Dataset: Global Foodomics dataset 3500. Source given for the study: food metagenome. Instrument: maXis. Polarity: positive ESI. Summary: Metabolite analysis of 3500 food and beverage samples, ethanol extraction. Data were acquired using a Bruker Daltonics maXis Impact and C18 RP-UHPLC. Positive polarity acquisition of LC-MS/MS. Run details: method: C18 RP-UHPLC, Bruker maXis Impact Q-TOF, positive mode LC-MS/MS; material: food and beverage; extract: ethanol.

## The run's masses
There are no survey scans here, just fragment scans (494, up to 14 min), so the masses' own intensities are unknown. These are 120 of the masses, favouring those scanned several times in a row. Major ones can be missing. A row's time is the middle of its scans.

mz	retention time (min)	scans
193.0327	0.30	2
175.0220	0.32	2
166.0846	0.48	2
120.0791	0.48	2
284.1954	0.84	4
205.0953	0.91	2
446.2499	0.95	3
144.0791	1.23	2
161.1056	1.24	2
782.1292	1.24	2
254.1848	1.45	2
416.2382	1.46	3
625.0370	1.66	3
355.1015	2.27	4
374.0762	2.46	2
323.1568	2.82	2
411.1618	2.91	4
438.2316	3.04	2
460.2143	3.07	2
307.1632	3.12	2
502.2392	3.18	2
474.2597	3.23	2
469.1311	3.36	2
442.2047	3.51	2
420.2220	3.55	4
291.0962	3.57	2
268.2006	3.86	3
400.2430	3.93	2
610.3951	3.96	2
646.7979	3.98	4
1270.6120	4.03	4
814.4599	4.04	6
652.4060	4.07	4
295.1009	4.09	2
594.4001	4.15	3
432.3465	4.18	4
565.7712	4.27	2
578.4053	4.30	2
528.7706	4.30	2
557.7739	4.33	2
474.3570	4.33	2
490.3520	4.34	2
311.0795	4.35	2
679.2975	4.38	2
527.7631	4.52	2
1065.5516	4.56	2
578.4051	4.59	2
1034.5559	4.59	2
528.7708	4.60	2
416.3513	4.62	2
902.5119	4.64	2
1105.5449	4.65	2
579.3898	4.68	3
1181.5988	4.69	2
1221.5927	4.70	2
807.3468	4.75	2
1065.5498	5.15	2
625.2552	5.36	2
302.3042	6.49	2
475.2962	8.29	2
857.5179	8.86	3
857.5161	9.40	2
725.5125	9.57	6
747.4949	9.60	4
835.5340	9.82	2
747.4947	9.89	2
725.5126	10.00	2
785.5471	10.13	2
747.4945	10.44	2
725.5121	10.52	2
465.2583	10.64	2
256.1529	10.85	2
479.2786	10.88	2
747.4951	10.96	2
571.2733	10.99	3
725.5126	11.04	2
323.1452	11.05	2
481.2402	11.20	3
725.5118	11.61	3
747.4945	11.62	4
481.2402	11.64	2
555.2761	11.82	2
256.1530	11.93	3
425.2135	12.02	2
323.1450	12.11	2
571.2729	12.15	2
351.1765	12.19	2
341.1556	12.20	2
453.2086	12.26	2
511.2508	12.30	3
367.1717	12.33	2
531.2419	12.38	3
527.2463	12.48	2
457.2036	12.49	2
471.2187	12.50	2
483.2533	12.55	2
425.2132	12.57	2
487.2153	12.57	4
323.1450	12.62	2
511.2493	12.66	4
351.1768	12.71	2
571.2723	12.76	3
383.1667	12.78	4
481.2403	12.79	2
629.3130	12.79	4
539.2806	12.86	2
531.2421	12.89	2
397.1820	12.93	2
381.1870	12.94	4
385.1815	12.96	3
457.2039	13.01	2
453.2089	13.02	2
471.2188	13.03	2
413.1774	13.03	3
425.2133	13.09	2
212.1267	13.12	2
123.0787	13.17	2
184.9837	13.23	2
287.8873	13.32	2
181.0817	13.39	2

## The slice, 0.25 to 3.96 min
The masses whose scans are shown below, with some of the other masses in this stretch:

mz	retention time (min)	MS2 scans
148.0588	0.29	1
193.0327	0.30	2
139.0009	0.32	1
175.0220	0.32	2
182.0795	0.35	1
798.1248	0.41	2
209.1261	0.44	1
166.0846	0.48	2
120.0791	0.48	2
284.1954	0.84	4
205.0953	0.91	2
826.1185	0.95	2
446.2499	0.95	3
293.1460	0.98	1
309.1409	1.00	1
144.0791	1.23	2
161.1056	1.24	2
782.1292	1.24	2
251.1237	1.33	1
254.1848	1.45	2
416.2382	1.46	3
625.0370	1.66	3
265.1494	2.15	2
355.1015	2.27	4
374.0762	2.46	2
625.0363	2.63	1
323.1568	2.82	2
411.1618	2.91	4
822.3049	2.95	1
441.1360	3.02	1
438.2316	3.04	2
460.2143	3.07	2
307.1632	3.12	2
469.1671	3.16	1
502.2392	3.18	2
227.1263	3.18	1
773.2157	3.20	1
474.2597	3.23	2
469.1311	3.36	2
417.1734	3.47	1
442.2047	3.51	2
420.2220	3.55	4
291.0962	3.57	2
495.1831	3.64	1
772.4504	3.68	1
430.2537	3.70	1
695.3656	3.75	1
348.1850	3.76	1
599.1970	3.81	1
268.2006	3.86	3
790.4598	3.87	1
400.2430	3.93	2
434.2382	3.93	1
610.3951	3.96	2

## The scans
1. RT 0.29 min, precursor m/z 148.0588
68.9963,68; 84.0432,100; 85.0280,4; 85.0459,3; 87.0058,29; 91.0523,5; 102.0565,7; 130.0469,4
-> [M+H]+ of C5H9NO4; best candidate, uncertain: 2-(1-aminoethyl)propanedioic acid, CC(N)C(C(=O)O)C(=O)O.
Chance of each structure for C5H9NO4 [M+H]+:
  0.59 2-(1-aminoethyl)propanedioic acid, CC(N)C(C(=O)O)C(=O)O
  0.05 glutamic acid, NC(CCC(=O)O)C(=O)O
  0.04 2-(methylaminomethyl)propanedioic acid, CNCC(C(=O)O)C(=O)O
  0.03 3-(2-aminoethoxy)-3-oxopropanoic acid, NCCOC(=O)CC(=O)O
  0.29 something else

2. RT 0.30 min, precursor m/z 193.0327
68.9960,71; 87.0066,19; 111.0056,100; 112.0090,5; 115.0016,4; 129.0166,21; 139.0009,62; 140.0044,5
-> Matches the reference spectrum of Citric acid. Formula C6H8O7, ion [M+H]+, structure O=C(O)CC(O)(CC(=O)O)C(=O)O. No standard was run, so an isomer is possible. Class: Carboxylic acids and derivatives.

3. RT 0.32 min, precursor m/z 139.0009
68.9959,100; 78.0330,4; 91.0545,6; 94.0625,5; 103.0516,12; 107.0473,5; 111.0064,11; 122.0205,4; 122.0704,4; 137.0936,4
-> The ion is C6H3O4+. May be an in-source fragment.

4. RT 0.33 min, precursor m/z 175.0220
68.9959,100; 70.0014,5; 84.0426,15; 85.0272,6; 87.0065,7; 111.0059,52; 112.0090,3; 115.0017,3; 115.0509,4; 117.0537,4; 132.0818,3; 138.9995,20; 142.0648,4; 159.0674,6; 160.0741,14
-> Elutes with scan 2, and the two masses fit one molecule, C6H8O7, as [M+H]+ there and [M+H-H2O]+ here. So this ion is probably C6H7O6+.

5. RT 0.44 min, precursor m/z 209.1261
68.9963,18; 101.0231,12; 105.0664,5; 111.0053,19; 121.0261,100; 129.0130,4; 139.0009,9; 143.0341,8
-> Best ion formula, uncertain: C11H17N2O2+. A better scan would help confirm this.

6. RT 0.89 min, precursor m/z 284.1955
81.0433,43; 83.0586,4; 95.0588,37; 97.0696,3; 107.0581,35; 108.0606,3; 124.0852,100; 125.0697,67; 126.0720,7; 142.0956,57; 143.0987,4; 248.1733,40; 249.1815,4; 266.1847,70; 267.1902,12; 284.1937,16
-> Likely formula C14H25N3O3 ([M+H]+, ion C14H26N3O3+).
Chance of each structure for C14H25N3O3 [M+H]+:
  0.07 CCCCCC(O)CC(=O)NC(CO)Cc1cnc[nH]1 (in silico)
  0.03 CCC(O)CCCCC(=O)NC(CO)Cc1cnc[nH]1 (in silico)
  0.03 O=C(CCCCCCCO)NC(CO)Cc1cnc[nH]1 (in silico)
  0.87 something else

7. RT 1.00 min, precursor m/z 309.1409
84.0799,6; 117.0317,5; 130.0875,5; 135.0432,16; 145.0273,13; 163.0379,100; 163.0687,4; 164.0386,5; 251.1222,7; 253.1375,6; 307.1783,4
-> [M+H]+ of C15H20N2O5; best candidate, uncertain: Caffeoyl lysine, NC(CCCCNC(=O)C=Cc1ccc(O)c(O)c1)C(=O)O.
Chance of each structure for C15H20N2O5 [M+H]+:
  0.53 Caffeoyl lysine, NC(CCCCNC(=O)C=Cc1ccc(O)c(O)c1)C(=O)O
  0.08 NCCCCC(NC(=O)C=Cc1ccc(O)c(O)c1)C(=O)O (in silico)
  0.39 something else

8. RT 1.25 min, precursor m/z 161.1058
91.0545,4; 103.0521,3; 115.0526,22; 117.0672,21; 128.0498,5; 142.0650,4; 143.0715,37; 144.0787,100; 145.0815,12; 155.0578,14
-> The ion is C10H13N2+. Class: Indoles and derivatives. A better scan would help confirm this.

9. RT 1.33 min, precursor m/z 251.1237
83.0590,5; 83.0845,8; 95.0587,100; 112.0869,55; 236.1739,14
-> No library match. Candidate ion formulas, none certain: C9H19N2O6+ 0.18. By mass alone: 83.0845 C6H11+.

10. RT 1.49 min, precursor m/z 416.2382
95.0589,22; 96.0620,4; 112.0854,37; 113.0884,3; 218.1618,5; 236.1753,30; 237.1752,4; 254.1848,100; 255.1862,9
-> Likely formula C19H33N3O7 ([M+H]+, ion C19H34N3O7+).

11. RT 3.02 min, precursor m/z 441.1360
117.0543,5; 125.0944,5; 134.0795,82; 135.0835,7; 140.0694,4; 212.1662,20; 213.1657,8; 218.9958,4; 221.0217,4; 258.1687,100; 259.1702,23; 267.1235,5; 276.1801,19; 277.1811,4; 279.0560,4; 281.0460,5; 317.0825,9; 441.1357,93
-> Best ion formula, uncertain: C18H26NaO11+. A better scan would help confirm this.

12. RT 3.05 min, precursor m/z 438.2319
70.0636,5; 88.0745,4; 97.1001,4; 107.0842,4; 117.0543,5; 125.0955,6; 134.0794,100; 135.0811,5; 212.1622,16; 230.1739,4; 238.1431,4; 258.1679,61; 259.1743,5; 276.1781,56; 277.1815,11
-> Best ion formula, uncertain: C19H36NO10+.

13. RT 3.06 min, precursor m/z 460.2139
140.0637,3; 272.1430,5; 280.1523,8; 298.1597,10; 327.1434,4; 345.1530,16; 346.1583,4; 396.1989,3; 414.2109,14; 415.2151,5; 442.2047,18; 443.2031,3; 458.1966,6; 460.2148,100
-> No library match. Formula: undetermined. Mass differences fit CH2O2 + H2O to 396.1989, C6H10O5 to 298.1597, C6H12O6 to 280.1523.

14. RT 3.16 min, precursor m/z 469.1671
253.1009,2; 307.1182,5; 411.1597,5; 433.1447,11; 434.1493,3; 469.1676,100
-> [M+Na]+ of C20H30O11; a weak lead is COc1cc(C=CCO)cc(OC)c1OC(CO)COC1OC(CO)C(O)C(O)C1O or something close to it. A better scan would help confirm this.

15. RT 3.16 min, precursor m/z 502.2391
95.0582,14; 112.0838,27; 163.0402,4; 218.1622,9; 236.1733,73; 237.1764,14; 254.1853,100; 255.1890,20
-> Best ion formula, uncertain: C22H36N3O10+.

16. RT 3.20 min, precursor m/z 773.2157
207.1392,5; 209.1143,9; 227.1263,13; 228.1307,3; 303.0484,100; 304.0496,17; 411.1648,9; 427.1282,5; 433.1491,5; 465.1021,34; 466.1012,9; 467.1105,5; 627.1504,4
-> [M+H]+ of C33H40O21; a weak lead is CC1OC(OCC2OC(Oc3cc(O)c4c(=O)c(OC5OC(CO)C(O)C(O)C5O)c(-c5ccc(O)c(O)c5)oc4c3)C(O)C(O)C2O)C(O)C(O)C1O or something close to it.

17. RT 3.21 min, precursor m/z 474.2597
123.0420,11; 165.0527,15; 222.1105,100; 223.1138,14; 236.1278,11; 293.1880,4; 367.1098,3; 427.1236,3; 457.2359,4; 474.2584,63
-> [M+H]+ of C25H35N3O6, probably Di-dihydrocaffeoyl spermidine, O=C(CCc1ccc(O)c(O)c1)NCCCCNCCCNC(=O)CCc1ccc(O)c(O)c1. Class: Phenols.
Chance of each structure for C25H35N3O6 [M+H]+:
  0.79 Di-dihydrocaffeoyl spermidine, O=C(CCc1ccc(O)c(O)c1)NCCCCNCCCNC(=O)CCc1ccc(O)c(O)c1
  0.06 NCCCCN(CCCNC(=O)CCc1ccc(O)c(O)c1)C(=O)CCc1ccc(O)c(O)c1
  0.03 NCCCNCCCCN(C(=O)CCc1ccc(O)c(O)c1)C(=O)CCc1ccc(O)c(O)c1
  0.03 NCCCN(CCCCNC(=O)CCc1ccc(O)c(O)c1)C(=O)CCc1ccc(O)c(O)c1
  0.09 something else

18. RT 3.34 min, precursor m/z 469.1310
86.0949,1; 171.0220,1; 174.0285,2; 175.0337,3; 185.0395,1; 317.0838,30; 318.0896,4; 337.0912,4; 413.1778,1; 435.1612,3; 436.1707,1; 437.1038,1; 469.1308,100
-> [M+Na]+ of C19H26O12; probably Gaultherin, COC(=O)c1ccccc1OC1OC(COC2OCC(O)C(O)C2O)C(O)C(O)C1O or a near isomer. Class: Organooxygen compounds.
Chance of each structure for C19H26O12 [M+Na]+:
  0.40 Gaultherin, COC(=O)c1ccccc1OC1OC(COC2OCC(O)C(O)C2O)C(O)C(O)C1O
  0.60 something else

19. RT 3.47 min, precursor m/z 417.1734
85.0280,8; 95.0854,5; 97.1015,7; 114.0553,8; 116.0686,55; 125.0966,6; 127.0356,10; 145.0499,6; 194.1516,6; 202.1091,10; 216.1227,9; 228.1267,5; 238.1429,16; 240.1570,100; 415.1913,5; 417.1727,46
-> Best ion formula, uncertain: C19H29O10+. A better scan would help confirm this.

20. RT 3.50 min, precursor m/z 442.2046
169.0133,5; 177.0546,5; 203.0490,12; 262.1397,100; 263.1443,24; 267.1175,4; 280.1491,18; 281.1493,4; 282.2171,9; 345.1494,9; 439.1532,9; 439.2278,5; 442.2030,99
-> Likely formula C19H33NO9 ([M+Na]+, ion C19H33NNaO9+).

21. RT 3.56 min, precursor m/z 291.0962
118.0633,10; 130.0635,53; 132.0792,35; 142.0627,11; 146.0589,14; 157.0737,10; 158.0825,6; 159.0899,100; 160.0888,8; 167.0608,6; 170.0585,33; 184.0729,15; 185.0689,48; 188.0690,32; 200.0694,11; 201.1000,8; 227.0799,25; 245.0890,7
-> [M+H]+ of C14H14N2O5; best candidate, uncertain: Malonyltryptophan, O=C(O)CC(=O)NC(Cc1c[nH]c2ccccc12)C(=O)O. Class: Carboxylic acids and derivatives.
Chance of each structure for C14H14N2O5 [M+H]+:
  0.66 Malonyltryptophan, O=C(O)CC(=O)NC(Cc1c[nH]c2ccccc12)C(=O)O
  0.34 something else

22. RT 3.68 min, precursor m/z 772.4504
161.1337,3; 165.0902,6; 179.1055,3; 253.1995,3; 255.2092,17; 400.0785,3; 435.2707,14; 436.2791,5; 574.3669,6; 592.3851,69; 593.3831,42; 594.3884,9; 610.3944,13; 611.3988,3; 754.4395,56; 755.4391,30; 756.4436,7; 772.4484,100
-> Likely formula C39H65NO14 ([M+H]+, ion C39H66NO14+). Class: Steroids and steroid derivatives.

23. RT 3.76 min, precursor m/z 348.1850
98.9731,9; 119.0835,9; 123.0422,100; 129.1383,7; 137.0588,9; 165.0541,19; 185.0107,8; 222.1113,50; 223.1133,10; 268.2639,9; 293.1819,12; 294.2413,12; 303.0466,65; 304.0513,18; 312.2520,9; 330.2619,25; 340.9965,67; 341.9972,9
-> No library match. Formula: undetermined. By mass alone: 129.1383 C7H17N2+.

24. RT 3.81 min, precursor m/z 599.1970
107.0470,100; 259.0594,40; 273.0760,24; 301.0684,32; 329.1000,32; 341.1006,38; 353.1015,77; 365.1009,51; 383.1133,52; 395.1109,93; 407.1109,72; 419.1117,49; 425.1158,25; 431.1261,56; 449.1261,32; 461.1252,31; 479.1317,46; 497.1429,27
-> [M+H]+ of C27H34O15, probably Phloretin + C-Hex, C-Hex, O=C(CCc1ccc(O)cc1)c1c(O)c(C2OC(CO)C(O)C(O)C2O)c(O)c(C2OC(CO)C(O)C(O)C2O)c1O. Class: Linear 1,3-diarylpropanoids.
Chance of each structure for C27H34O15 [M+H]+:
  0.75 Phloretin + C-Hex, C-Hex, O=C(CCc1ccc(O)cc1)c1c(O)c(C2OC(CO)C(O)C(O)C2O)c(O)c(C2OC(CO)C(O)C(O)C2O)c1O
  0.04 O=C(CCc1cc(C2OC(CO)C(O)C(O)C2O)c(O)c(C2OC(CO)C(O)C(O)C2O)c1)c1c(O)cc(O)cc1O
  0.21 something else

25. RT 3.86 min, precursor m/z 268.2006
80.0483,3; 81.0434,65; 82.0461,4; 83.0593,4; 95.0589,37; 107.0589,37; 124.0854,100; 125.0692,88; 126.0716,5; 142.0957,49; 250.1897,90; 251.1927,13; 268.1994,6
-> [M+H]+ of C14H25N3O2; best candidate, uncertain: CCCCCCCC(=O)NC(CO)Cc1cnc[nH]1. Class: Fatty Acyls.
Chance of each structure for C14H25N3O2 [M+H]+:
  0.64 CCCCCCCC(=O)NC(CO)Cc1cnc[nH]1
  0.36 something else

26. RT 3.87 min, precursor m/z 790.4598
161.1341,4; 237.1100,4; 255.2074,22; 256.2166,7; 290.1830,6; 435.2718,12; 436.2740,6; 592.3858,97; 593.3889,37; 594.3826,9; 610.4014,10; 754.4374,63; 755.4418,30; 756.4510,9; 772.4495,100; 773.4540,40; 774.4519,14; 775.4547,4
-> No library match. Formula: undetermined. Mass differences fit H2O to 772.4495, 2 H2O to 754.4374.

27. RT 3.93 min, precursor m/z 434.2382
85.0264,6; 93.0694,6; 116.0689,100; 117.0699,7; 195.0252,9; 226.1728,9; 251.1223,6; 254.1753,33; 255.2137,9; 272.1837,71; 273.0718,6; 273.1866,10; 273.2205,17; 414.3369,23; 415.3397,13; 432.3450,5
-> Likely formula C20H35NO9 ([M+H]+, ion C20H36NO9+).

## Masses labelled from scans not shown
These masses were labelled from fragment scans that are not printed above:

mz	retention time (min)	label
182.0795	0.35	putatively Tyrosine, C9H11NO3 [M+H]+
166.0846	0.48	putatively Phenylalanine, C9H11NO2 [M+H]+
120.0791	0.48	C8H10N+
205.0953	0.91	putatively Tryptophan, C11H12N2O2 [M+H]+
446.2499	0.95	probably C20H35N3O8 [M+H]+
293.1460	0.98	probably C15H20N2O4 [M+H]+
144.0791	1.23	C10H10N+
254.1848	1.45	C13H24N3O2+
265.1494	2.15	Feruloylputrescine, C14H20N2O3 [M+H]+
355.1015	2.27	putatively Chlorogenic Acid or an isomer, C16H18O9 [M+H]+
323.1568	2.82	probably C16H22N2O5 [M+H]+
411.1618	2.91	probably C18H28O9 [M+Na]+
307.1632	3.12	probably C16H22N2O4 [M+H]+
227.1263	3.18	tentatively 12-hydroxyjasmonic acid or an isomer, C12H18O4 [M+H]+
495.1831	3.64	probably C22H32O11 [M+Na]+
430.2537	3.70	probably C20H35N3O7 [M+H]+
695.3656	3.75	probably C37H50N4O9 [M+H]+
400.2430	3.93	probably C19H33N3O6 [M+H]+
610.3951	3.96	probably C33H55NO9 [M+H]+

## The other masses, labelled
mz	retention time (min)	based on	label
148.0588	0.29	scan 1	tentatively 2-(1-aminoethyl)propanedioic acid, C5H9NO4 [M+H]+
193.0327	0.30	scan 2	putatively Citric acid, C6H8O7 [M+H]+
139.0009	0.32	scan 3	C6H3O4+
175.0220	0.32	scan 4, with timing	probably [M+H-H2O]+ of the molecule that gives 193.0327 (putatively Citric acid)
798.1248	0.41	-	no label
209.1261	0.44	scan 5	tentatively C11H17N2O2+
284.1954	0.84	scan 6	probably C14H25N3O3 [M+H]+
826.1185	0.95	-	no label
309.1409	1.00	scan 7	tentatively Caffeoyl lysine, C15H20N2O5 [M+H]+
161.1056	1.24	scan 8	probably C10H13N2+
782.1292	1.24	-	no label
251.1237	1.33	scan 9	no label
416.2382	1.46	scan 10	probably C19H33N3O7 [M+H]+
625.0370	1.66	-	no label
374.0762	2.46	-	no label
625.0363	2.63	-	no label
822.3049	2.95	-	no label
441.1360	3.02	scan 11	tentatively C18H26NaO11+
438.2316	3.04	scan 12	tentatively C19H36NO10+
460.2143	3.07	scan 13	no label
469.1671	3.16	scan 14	tentatively COc1cc(C=CCO)cc(OC)c1OC(CO)COC1OC(CO)C(O)C(O)C1O or an isomer, C20H30O11 [M+Na]+
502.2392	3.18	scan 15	tentatively C22H36N3O10+
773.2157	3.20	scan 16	tentatively CC1OC(OCC2OC(Oc3cc(O)c4c(=O)c(OC5OC(CO)C(O)C(O)C5O)c(-c5ccc(O)c(O)c5)oc4c3)C(O)C(O)C2O)C(O)C(O)C1O or an isomer, C33H40O21 [M+H]+
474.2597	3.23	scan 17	likely Di-dihydrocaffeoyl spermidine, C25H35N3O6 [M+H]+
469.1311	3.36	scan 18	likely Gaultherin or an isomer, C19H26O12 [M+Na]+
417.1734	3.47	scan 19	tentatively C19H29O10+
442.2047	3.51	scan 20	probably C19H33NO9 [M+Na]+
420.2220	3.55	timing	probably [M+H]+ of the molecule that gives 442.2047 (C19H33NO9)
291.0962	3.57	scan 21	tentatively Malonyltryptophan, C14H14N2O5 [M+H]+
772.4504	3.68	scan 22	probably C39H65NO14 [M+H]+
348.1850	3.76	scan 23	no label
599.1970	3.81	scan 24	likely Phloretin + C-Hex, C-Hex, C27H34O15 [M+H]+
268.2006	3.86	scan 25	tentatively CCCCCCCC(=O)NC(CO)Cc1cnc[nH]1, C14H25N3O2 [M+H]+
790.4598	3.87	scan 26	no label
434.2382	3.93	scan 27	probably C20H35NO9 [M+H]+

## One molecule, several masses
- At 0.30 min, 2 masses probably come from one molecule, putatively Citric acid (C6H8O7): 193.0327 [M+H]+ and 175.0220 [M+H-H2O]+.
- At 3.51 min, 2 masses probably come from one molecule, C19H33NO9: 442.2047 [M+Na]+ and 420.2220 [M+H]+.